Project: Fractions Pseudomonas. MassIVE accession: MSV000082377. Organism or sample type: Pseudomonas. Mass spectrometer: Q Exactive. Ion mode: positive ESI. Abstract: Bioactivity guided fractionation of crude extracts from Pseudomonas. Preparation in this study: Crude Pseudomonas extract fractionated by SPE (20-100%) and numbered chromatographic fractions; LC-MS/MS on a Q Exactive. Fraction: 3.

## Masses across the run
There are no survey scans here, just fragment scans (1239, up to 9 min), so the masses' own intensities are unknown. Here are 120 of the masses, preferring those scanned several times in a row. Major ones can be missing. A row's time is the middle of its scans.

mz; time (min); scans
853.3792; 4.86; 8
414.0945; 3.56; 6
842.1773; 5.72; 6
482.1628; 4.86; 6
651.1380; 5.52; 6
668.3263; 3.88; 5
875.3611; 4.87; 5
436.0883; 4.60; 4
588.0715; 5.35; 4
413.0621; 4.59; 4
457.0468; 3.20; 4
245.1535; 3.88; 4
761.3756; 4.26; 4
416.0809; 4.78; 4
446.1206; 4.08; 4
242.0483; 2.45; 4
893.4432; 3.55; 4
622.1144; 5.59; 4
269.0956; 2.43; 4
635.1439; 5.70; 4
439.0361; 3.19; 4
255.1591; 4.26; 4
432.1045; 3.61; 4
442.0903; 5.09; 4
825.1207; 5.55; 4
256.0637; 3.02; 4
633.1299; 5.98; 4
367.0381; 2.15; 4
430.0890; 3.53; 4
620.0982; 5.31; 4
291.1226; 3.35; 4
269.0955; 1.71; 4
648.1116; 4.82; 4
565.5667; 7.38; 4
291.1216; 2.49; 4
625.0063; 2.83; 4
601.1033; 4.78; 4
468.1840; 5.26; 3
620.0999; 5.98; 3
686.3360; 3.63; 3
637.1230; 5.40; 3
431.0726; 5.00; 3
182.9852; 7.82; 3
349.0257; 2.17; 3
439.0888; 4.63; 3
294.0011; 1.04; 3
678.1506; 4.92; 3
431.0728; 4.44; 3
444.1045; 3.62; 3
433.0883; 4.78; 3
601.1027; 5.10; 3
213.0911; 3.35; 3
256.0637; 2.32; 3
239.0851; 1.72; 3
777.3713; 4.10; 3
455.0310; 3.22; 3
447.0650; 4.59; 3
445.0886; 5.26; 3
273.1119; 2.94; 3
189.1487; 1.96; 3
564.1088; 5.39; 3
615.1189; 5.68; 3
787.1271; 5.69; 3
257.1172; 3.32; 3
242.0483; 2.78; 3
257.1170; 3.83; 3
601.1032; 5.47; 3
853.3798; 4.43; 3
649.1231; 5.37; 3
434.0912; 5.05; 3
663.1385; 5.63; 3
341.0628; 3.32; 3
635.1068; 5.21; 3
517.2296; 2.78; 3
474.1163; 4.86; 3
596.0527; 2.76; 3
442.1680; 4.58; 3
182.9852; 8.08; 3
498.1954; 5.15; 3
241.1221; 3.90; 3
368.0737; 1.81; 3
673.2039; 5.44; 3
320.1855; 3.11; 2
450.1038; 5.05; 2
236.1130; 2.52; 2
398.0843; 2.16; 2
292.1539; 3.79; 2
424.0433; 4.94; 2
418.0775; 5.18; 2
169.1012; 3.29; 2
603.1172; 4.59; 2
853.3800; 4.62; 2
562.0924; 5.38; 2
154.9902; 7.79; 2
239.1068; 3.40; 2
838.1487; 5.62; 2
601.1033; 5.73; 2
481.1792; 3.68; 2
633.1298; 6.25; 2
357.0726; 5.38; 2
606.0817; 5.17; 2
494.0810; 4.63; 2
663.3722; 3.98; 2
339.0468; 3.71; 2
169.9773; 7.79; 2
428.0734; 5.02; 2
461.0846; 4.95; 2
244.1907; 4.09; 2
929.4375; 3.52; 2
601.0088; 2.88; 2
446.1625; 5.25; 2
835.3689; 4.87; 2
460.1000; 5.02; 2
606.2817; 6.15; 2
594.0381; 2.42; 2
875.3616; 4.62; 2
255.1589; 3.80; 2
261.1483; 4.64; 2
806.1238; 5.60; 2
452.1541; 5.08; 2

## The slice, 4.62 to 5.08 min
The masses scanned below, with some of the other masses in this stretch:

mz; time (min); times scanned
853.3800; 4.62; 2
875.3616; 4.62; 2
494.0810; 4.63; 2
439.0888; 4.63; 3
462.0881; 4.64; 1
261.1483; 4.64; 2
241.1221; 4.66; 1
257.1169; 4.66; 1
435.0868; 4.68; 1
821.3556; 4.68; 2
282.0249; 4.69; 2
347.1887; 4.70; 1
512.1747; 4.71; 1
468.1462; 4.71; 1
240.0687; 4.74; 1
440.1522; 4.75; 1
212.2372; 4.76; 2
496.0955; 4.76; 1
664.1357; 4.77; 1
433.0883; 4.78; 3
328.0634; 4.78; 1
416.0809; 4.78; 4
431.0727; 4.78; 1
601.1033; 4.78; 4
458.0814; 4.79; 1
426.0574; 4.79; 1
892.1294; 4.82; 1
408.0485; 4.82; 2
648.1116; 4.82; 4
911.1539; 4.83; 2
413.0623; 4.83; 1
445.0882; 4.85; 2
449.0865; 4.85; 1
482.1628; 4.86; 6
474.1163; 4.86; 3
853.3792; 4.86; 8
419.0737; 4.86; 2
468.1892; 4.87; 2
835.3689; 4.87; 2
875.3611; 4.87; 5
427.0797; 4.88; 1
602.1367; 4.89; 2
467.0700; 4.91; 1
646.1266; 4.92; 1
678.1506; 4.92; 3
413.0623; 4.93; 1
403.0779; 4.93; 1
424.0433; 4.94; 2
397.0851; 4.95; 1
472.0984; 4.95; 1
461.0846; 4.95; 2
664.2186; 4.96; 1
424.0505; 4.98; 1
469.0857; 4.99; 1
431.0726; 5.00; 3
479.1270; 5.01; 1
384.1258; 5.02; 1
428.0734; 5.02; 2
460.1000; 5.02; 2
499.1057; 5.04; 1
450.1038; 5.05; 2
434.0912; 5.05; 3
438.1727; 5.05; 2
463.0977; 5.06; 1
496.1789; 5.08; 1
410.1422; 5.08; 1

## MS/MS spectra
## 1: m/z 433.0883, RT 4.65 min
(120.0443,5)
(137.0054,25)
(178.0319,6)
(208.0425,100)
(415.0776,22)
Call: Ion C20H21N2O5S2+, likely [M+H]+ of C20H20N2O5S2; structure open. Estimated probability 0.98.
Peak formulas, by exact mass:
415.0776 C20H19N2O4S2+ (H2O lost)
208.0425 C10H10NO2S+
178.0319 C9H8NOS+
137.0054 C7H5OS+
120.0443 C7H6NO+

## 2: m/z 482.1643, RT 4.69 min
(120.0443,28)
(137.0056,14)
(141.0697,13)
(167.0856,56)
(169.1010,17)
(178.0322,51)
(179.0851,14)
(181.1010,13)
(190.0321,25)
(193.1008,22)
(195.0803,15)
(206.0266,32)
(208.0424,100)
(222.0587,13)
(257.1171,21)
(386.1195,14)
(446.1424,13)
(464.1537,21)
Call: Tentative composition C26H28NO6S+. Estimated probability 0.56.
Peak formulas, by exact mass:
464.1537 C26H26NO5S+ (H2O lost)
446.1424 C26H24NO4S+ (2 H2O lost)
386.1195 C24H20NO2S+
257.1171 C16H17O3+
222.0587 C11H12NO2S+
208.0424 C10H10NO2S+
206.0266 C10H8NO2S+
195.0803 C14H11O+
193.1008 C15H13+
190.0321 C10H8NOS+
181.1010 C14H13+
179.0851 C14H11+
178.0322 C9H8NOS+
169.1010 C13H13+
167.0856 C13H11+
141.0697 C11H9+
137.0056 C7H5OS+
120.0443 C7H6NO+

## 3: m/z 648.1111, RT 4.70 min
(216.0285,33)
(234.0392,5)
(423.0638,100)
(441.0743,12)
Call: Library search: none. Ranked ion formulas (unconfirmed): C20H31N3O17PS+ 0.14.

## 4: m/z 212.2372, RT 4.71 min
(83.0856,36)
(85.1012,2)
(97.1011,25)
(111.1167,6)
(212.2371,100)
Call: The ion is C14H30N+. Estimated probability 1.00.
Peak formulas, by exact mass:
212.2371 C14H30N+ (precursor)
111.1167 C8H15+ (C6H15N lost)
97.1011 C7H13+ (C7H17N lost)
85.1012 C6H13+ (C8H17N lost)
83.0856 C6H11+ (C8H19N lost)

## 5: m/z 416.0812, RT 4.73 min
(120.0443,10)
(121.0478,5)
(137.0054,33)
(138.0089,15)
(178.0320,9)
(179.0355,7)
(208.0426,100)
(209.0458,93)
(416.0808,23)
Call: Tentative composition C20H19N2O4S2+. What was isolated is the M+1 isotope of that ion. Estimated probability 0.65.

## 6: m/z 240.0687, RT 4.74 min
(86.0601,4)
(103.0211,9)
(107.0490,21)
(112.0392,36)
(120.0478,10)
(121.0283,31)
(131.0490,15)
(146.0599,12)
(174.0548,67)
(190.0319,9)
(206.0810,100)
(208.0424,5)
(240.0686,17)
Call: Ion C11H14NO3S+, likely [M+H]+ of C11H13NO3S; structure open. Estimated probability 0.98.
Peak formulas, by exact mass:
240.0686 C11H14NO3S+ (precursor)
208.0424 C10H10NO2S+ (CH4O lost)
206.0810 C11H12NO3+ (H2S lost)
190.0319 C10H8NOS+
174.0548 C10H8NO2+
146.0599 C9H8NO+ (C2H6O2S lost)
131.0490 C9H7O+ (C2H7NO2S lost)
121.0283 C7H5O2+ (C4H9NOS lost)
120.0478 C4H10NOS+ (C7H4O2 lost)
112.0392 C5H6NO2+ (C6H8OS lost)
107.0490 C7H7O+ (C4H7NO2S lost)
103.0211 C4H7OS+ (C7H7NO2 lost)
86.0601 C4H8NO+ (C7H6O2S lost)

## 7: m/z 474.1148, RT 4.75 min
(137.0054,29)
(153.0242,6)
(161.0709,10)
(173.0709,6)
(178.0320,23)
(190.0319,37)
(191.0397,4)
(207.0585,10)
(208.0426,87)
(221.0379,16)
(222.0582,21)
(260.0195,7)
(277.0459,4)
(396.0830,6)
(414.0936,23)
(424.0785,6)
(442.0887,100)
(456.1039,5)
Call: Ion C22H24N3O5S2+, likely [M+H]+ of C22H23N3O5S2; structure open. Estimated probability 0.98.
Peak formulas, by exact mass:
456.1039 C22H22N3O4S2+ (H2O lost)
442.0887 C21H20N3O4S2+ (CH4O lost)
424.0785 C21H18N3O3S2+
414.0936 C20H20N3O3S2+ (C2H4O2 lost)
396.0830 C20H18N3O2S2+ (C2H6O3 lost)
277.0459 C13H13N2OS2+ (C9H11NO4 lost)
260.0195 C13H10NOS2+
222.0582 C11H12NO2S+
208.0426 C10H10NO2S+
207.0585 C10H11N2OS+
190.0319 C10H8NOS+
178.0320 C9H8NOS+
173.0709 C10H9N2O+
161.0709 C9H9N2O+
137.0054 C7H5OS+

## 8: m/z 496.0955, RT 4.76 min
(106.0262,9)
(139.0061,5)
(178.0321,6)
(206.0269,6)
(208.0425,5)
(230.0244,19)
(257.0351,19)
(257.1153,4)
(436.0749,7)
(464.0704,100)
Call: Ion C22H23N3NaO5S2+, likely [M+Na]+ of C22H23N3O5S2; structure open. This ion alone may not settle the call. Estimated probability 0.90.
Peak formulas, by exact mass:
464.0704 C21H19N3NaO4S2+ (CH4O lost)
436.0749 C20H19N3NaO3S2+ (C2H4O2 lost)
208.0425 C10H10NO2S+
178.0321 C9H8NOS+
139.0061 C3H7O4S+
106.0262 C4H5NNaO+

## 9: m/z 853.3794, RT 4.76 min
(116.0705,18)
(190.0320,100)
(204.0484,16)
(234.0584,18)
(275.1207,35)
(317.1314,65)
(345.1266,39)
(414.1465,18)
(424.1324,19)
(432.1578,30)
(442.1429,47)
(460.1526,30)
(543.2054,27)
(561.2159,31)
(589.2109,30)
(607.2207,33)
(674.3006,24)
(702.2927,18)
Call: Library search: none. No confident formula. Small ions: 116.0705 C5H10NO2+.

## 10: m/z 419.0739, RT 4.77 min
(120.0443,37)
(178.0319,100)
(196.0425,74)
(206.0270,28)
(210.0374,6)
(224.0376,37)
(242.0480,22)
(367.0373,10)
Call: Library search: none. Ranked ion formulas (unconfirmed): C15H19N2O10S+ 0.40; C19H19N2O5S2+ 0.10.

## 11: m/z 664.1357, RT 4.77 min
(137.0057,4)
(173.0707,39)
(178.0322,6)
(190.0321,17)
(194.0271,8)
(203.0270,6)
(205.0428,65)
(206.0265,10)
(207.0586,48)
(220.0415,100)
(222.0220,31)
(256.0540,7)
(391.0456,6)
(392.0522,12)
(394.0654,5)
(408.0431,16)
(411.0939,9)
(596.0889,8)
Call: Tentative composition C31H30N5O6S3+. Estimated probability 0.79.
Peak formulas, by exact mass:
596.0889 C30H22N5O3S3+
222.0220 C10H8NO3S+
220.0415 C9H8N4OS+•
207.0586 C10H11N2OS+
206.0265 C10H8NO2S+
205.0428 C10H9N2OS+
194.0271 C9H8NO2S+
190.0321 C10H8NOS+
178.0322 C9H8NOS+
173.0707 C10H9N2O+
137.0057 C7H5OS+

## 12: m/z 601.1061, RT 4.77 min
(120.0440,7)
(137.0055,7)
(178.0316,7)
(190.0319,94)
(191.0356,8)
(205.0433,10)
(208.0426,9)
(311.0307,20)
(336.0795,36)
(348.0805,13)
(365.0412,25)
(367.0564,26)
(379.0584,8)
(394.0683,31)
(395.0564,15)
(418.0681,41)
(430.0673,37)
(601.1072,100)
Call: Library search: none. Ranked ion formulas (unconfirmed): C26H25N4O9S2+ 0.09.

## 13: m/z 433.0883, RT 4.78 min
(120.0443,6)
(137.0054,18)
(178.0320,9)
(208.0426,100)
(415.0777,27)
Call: Ion C20H21N2O5S2+, likely [M+H]+ of C20H20N2O5S2; structure open. Estimated probability 0.98.
Peak formulas, by exact mass:
415.0777 C20H19N2O4S2+ (H2O lost)
208.0426 C10H10NO2S+
178.0320 C9H8NOS+
137.0054 C7H5OS+
120.0443 C7H6NO+

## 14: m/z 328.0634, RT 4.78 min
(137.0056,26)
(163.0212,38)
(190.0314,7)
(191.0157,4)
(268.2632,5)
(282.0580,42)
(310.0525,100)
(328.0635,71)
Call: Ion C17H14NO4S+, likely [M+H]+ of C17H13NO4S; structure open. Estimated probability 0.92.
Peak formulas, by exact mass:
328.0635 C17H14NO4S+ (precursor)
310.0525 C17H12NO3S+ (H2O lost)
282.0580 C16H12NO2S+ (CH2O2 lost)
191.0157 C10H7O2S+ (C7H7NO2 lost)
190.0314 C10H8NOS+ (C7H6O3 lost)
163.0212 C9H7OS+ (C8H7NO3 lost)
137.0056 C7H5OS+ (C10H9NO3 lost)
Chance of each structure for C17H13NO4S [M+H]+:
O=C(O)Cc1sc(-c2ccc(O)cc2)nc1-c1ccc(O)cc1 (in silico): 0.12
2-(2,5-dioxo-1-phenylpyrrolidin-3-yl)sulfanylbenzoic acid, O=C(O)c1ccccc1SC1CC(=O)N(c2ccccc2)C1=O: 0.10
something else: 0.78

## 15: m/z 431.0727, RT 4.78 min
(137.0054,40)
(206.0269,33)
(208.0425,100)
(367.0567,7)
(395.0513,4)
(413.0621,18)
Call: Ion C20H19N2O5S2+, likely [M+H]+ of C20H18N2O5S2; structure open. Estimated probability 0.91.
Peak formulas, by exact mass:
413.0621 C20H17N2O4S2+ (H2O lost)
395.0513 C20H15N2O3S2+ (2 H2O lost)
367.0567 C19H15N2O2S2+ (CH2O2 + H2O lost)
208.0425 C10H10NO2S+
206.0269 C10H8NO2S+
137.0054 C7H5OS+

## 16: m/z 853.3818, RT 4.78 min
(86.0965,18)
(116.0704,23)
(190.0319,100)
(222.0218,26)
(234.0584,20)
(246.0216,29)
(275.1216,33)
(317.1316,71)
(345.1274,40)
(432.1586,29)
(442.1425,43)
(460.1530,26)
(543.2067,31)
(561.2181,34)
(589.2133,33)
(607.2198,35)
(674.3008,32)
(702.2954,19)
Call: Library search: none. No confident formula. Small ions: 116.0704 C5H10NO2+, 86.0965 C5H12N+. Possible markers: 86.0965 (leucine or isoleucine immonium).

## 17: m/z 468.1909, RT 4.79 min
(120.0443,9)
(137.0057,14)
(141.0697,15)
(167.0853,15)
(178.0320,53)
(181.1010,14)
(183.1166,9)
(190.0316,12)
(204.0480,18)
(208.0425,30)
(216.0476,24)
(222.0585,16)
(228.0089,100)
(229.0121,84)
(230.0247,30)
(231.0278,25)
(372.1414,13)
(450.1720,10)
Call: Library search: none. No confident formula. Small ions: 141.0697 C11H9+.

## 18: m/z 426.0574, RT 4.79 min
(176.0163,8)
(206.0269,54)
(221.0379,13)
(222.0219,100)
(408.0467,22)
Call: Tentative composition C20H16N3O4S2+. Estimated probability 0.69.
Peak formulas, by exact mass:
408.0467 C20H14N3O3S2+ (H2O lost)
222.0219 C10H8NO3S+
206.0269 C10H8NO2S+
176.0163 C9H6NOS+

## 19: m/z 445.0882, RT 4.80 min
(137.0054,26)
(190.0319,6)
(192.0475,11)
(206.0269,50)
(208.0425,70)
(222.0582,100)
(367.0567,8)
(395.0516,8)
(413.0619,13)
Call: Tentative composition C21H21N2O5S2+. Estimated probability 0.84.
Peak formulas, by exact mass:
413.0619 C20H17N2O4S2+ (CH4O lost)
395.0516 C20H15N2O3S2+
367.0567 C19H15N2O2S2+ (C2H6O3 lost)
222.0582 C11H12NO2S+
208.0425 C10H10NO2S+
206.0269 C10H8NO2S+
192.0475 C10H10NOS+
190.0319 C10H8NOS+
137.0054 C7H5OS+

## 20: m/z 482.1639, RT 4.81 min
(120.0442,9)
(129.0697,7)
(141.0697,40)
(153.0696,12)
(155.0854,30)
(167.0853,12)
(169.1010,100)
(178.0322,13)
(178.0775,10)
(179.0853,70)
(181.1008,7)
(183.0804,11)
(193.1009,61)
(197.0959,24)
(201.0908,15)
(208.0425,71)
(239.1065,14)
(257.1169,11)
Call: Tentative composition C26H28NO6S+. Estimated probability 0.56.
Peak formulas, by exact mass:
257.1169 C16H17O3+
239.1065 C16H15O2+
208.0425 C10H10NO2S+
201.0908 C13H13O2+
197.0959 C14H13O+
193.1009 C15H13+
183.0804 C13H11O+
181.1008 C14H13+
179.0853 C14H11+
178.0775 C14H10+•
178.0322 C9H8NOS+
169.1010 C13H13+
167.0853 C13H11+
155.0854 C12H11+
153.0696 C12H9+
141.0697 C11H9+
129.0697 C10H9+
120.0442 C7H6NO+

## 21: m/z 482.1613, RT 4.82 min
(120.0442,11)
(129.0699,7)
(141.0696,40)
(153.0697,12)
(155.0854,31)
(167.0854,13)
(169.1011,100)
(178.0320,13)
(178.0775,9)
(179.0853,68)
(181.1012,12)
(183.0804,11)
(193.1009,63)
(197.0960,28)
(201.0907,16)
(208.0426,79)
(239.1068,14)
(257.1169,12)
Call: Tentative composition C26H28NO6S+. Estimated probability 0.56.
Peak formulas, by exact mass:
257.1169 C16H17O3+
239.1068 C16H15O2+
208.0426 C10H10NO2S+
201.0907 C13H13O2+
197.0960 C14H13O+
193.1009 C15H13+
183.0804 C13H11O+
181.1012 C14H13+
179.0853 C14H11+
178.0320 C9H8NOS+
169.1011 C13H13+
167.0854 C13H11+
155.0854 C12H11+
153.0697 C12H9+
141.0696 C11H9+
129.0699 C10H9+
120.0442 C7H6NO+

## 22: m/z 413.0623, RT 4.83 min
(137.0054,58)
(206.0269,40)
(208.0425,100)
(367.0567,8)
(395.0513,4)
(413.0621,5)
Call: Appears at about the same time as scan 15, and together they fit one molecule, C20H18N2O5S2, as [M+H]+ there and [M+H-H2O]+ here. From this scan alone: Reads as iron adduct ion (FeC12H23NO11+). Estimated probability 0.50.

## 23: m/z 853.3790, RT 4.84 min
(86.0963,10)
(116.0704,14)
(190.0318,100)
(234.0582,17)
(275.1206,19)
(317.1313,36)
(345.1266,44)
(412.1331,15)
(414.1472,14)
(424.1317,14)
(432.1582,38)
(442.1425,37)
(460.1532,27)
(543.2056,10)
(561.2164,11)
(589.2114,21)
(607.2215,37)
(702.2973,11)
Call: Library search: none. No confident formula. Small ions: 116.0704 C5H10NO2+, 86.0963 C5H12N+.

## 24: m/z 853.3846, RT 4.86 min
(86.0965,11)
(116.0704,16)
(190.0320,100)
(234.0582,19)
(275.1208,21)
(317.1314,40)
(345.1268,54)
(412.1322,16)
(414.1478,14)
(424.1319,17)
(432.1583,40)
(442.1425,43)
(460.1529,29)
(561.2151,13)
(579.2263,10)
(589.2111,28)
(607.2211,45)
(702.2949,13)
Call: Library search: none. No confident formula. Small ions: 116.0704 C5H10NO2+, 86.0965 C5H12N+.

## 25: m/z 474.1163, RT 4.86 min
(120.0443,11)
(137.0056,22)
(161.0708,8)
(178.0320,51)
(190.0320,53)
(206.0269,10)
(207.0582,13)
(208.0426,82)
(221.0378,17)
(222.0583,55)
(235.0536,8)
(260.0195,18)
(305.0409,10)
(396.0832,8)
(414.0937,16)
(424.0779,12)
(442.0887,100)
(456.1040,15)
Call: Ion C22H24N3O5S2+, likely [M+H]+ of C22H23N3O5S2; structure open. Estimated probability 0.98.
Peak formulas, by exact mass:
456.1040 C22H22N3O4S2+ (H2O lost)
442.0887 C21H20N3O4S2+ (CH4O lost)
424.0779 C21H18N3O3S2+
414.0937 C20H20N3O3S2+ (C2H4O2 lost)
396.0832 C20H18N3O2S2+ (C2H6O3 lost)
305.0409 C14H13N2O2S2+ (C8H11NO3 lost)
260.0195 C13H10NOS2+
222.0583 C11H12NO2S+
208.0426 C10H10NO2S+
207.0582 C10H11N2OS+
206.0269 C10H8NO2S+
190.0320 C10H8NOS+
178.0320 C9H8NOS+
161.0708 C9H9N2O+
137.0056 C7H5OS+
120.0443 C7H6NO+

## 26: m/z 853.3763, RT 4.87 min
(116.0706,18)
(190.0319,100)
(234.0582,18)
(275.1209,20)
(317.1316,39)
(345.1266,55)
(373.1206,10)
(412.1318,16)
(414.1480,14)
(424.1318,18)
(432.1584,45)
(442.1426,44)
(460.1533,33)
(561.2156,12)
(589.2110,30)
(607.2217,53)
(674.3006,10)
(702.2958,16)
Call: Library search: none. No confident formula. Small ions: 116.0706 C5H10NO2+.

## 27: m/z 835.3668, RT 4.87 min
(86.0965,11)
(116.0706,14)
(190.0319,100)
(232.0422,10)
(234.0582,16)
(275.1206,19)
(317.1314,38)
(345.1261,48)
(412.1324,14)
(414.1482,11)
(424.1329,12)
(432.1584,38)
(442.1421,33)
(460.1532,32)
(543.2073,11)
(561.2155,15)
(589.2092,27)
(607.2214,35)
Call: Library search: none. No confident formula. Small ions: 116.0706 C5H10NO2+, 86.0965 C5H12N+.

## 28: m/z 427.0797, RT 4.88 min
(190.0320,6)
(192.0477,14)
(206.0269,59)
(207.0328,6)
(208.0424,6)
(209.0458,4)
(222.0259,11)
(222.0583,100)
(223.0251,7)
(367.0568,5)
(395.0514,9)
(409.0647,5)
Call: Tentative composition C21H19N2O4S2+. This ion alone may not settle the call. Estimated probability 0.62.
Peak formulas, by exact mass:
395.0514 C20H15N2O3S2+ (CH4O lost)
367.0568 C19H15N2O2S2+ (C2H4O2 lost)
223.0251 C11H11OS2+
222.0583 C11H12NO2S+
222.0259 C7H12NO3S2+
209.0458 C11H13S2+
208.0424 C10H10NO2S+
206.0269 C10H8NO2S+
192.0477 C10H10NOS+
190.0320 C10H8NOS+

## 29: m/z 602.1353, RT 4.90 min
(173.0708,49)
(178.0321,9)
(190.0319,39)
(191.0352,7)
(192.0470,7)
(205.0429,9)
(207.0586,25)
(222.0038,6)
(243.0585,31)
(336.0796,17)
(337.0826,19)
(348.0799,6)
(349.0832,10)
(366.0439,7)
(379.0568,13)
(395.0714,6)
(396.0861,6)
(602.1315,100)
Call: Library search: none. No confident formula.

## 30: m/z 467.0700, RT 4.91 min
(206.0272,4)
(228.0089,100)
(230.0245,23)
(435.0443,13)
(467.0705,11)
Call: Tentative composition C21H20N2NaO5S2+. This ion alone may not settle the call. Estimated probability 0.83.
Peak formulas, by exact mass:
467.0705 C21H20N2NaO5S2+ (precursor)
435.0443 C20H16N2NaO4S2+ (CH4O lost)
228.0089 C10H7NNaO2S+

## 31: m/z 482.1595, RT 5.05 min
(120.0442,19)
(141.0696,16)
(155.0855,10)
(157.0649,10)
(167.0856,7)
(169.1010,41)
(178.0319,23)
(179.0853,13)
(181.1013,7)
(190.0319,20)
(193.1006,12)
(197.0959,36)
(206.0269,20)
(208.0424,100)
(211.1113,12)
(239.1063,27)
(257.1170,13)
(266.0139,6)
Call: Tentative composition C26H28NO6S+. Estimated probability 0.56.
Peak formulas, by exact mass:
257.1170 C16H17O3+
239.1063 C16H15O2+
211.1113 C15H15O+
208.0424 C10H10NO2S+
206.0269 C10H8NO2S+
197.0959 C14H13O+
193.1006 C15H13+
190.0319 C10H8NOS+
181.1013 C14H13+
179.0853 C14H11+
178.0319 C9H8NOS+
169.1010 C13H13+
167.0856 C13H11+
157.0649 C11H9O+
155.0855 C12H11+
141.0696 C11H9+
120.0442 C7H6NO+

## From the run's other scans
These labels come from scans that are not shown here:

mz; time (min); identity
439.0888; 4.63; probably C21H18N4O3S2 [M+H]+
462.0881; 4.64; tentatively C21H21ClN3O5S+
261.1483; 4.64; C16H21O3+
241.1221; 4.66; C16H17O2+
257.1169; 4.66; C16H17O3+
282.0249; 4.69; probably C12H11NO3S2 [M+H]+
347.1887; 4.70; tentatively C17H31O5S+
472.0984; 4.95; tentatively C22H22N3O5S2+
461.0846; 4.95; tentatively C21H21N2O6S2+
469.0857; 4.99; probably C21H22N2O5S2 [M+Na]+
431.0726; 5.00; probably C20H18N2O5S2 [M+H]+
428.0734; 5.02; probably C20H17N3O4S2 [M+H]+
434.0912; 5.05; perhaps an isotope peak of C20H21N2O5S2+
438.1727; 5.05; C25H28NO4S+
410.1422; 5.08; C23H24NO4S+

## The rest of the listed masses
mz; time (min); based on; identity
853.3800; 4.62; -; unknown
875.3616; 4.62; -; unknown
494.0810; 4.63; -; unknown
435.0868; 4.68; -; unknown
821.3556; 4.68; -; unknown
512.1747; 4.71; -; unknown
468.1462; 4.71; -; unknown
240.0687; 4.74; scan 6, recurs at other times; probably C11H13NO3S [M+H]+ (perhaps background, or a peak's tail)
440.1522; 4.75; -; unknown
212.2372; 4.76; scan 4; C14H30N+
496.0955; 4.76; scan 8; probably C22H23N3O5S2 [M+Na]+
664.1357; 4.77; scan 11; tentatively C31H30N5O6S3+
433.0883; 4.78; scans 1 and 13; probably C20H20N2O5S2 [M+H]+
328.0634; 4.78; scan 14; probably C17H13NO4S [M+H]+
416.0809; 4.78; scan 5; perhaps an isotope peak of C20H19N2O4S2+
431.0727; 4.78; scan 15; probably C20H18N2O5S2 [M+H]+
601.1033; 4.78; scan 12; unknown
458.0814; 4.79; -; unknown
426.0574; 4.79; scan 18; tentatively C20H16N3O4S2+
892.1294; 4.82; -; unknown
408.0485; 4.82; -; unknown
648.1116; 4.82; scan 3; unknown
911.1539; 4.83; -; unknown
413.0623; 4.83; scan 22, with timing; probably [M+H-H2O]+ of the molecule that gives 431.0727 (C20H18N2O5S2)
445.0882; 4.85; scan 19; tentatively C21H21N2O5S2+
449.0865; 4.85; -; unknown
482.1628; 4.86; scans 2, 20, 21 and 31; tentatively C26H28NO6S+
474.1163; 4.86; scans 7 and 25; probably C22H23N3O5S2 [M+H]+
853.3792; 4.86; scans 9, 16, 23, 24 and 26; unknown
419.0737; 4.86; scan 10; unknown
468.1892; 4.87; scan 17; unknown
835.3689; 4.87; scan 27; unknown
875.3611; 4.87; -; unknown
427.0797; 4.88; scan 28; tentatively C21H19N2O4S2+
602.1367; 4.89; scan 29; unknown
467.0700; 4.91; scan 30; tentatively C21H20N2NaO5S2+
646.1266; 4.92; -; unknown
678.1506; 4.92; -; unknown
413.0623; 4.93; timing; probably [M+H-H2O]+ of the molecule that gives 431.0726 (C20H18N2O5S2)
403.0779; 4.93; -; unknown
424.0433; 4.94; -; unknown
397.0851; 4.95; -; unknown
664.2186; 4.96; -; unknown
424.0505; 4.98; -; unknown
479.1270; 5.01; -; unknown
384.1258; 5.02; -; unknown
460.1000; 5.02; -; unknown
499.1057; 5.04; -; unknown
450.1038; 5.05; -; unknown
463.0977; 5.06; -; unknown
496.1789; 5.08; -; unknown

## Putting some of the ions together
- At 4.78 min, 2 masses probably come from one molecule, C20H18N2O5S2: 431.0727 [M+H]+ and 413.0623 [M+H-H2O]+.
- At 5.00 min, 2 masses probably come from one molecule, C20H18N2O5S2: 431.0726 [M+H]+ and 413.0623 [M+H-H2O]+.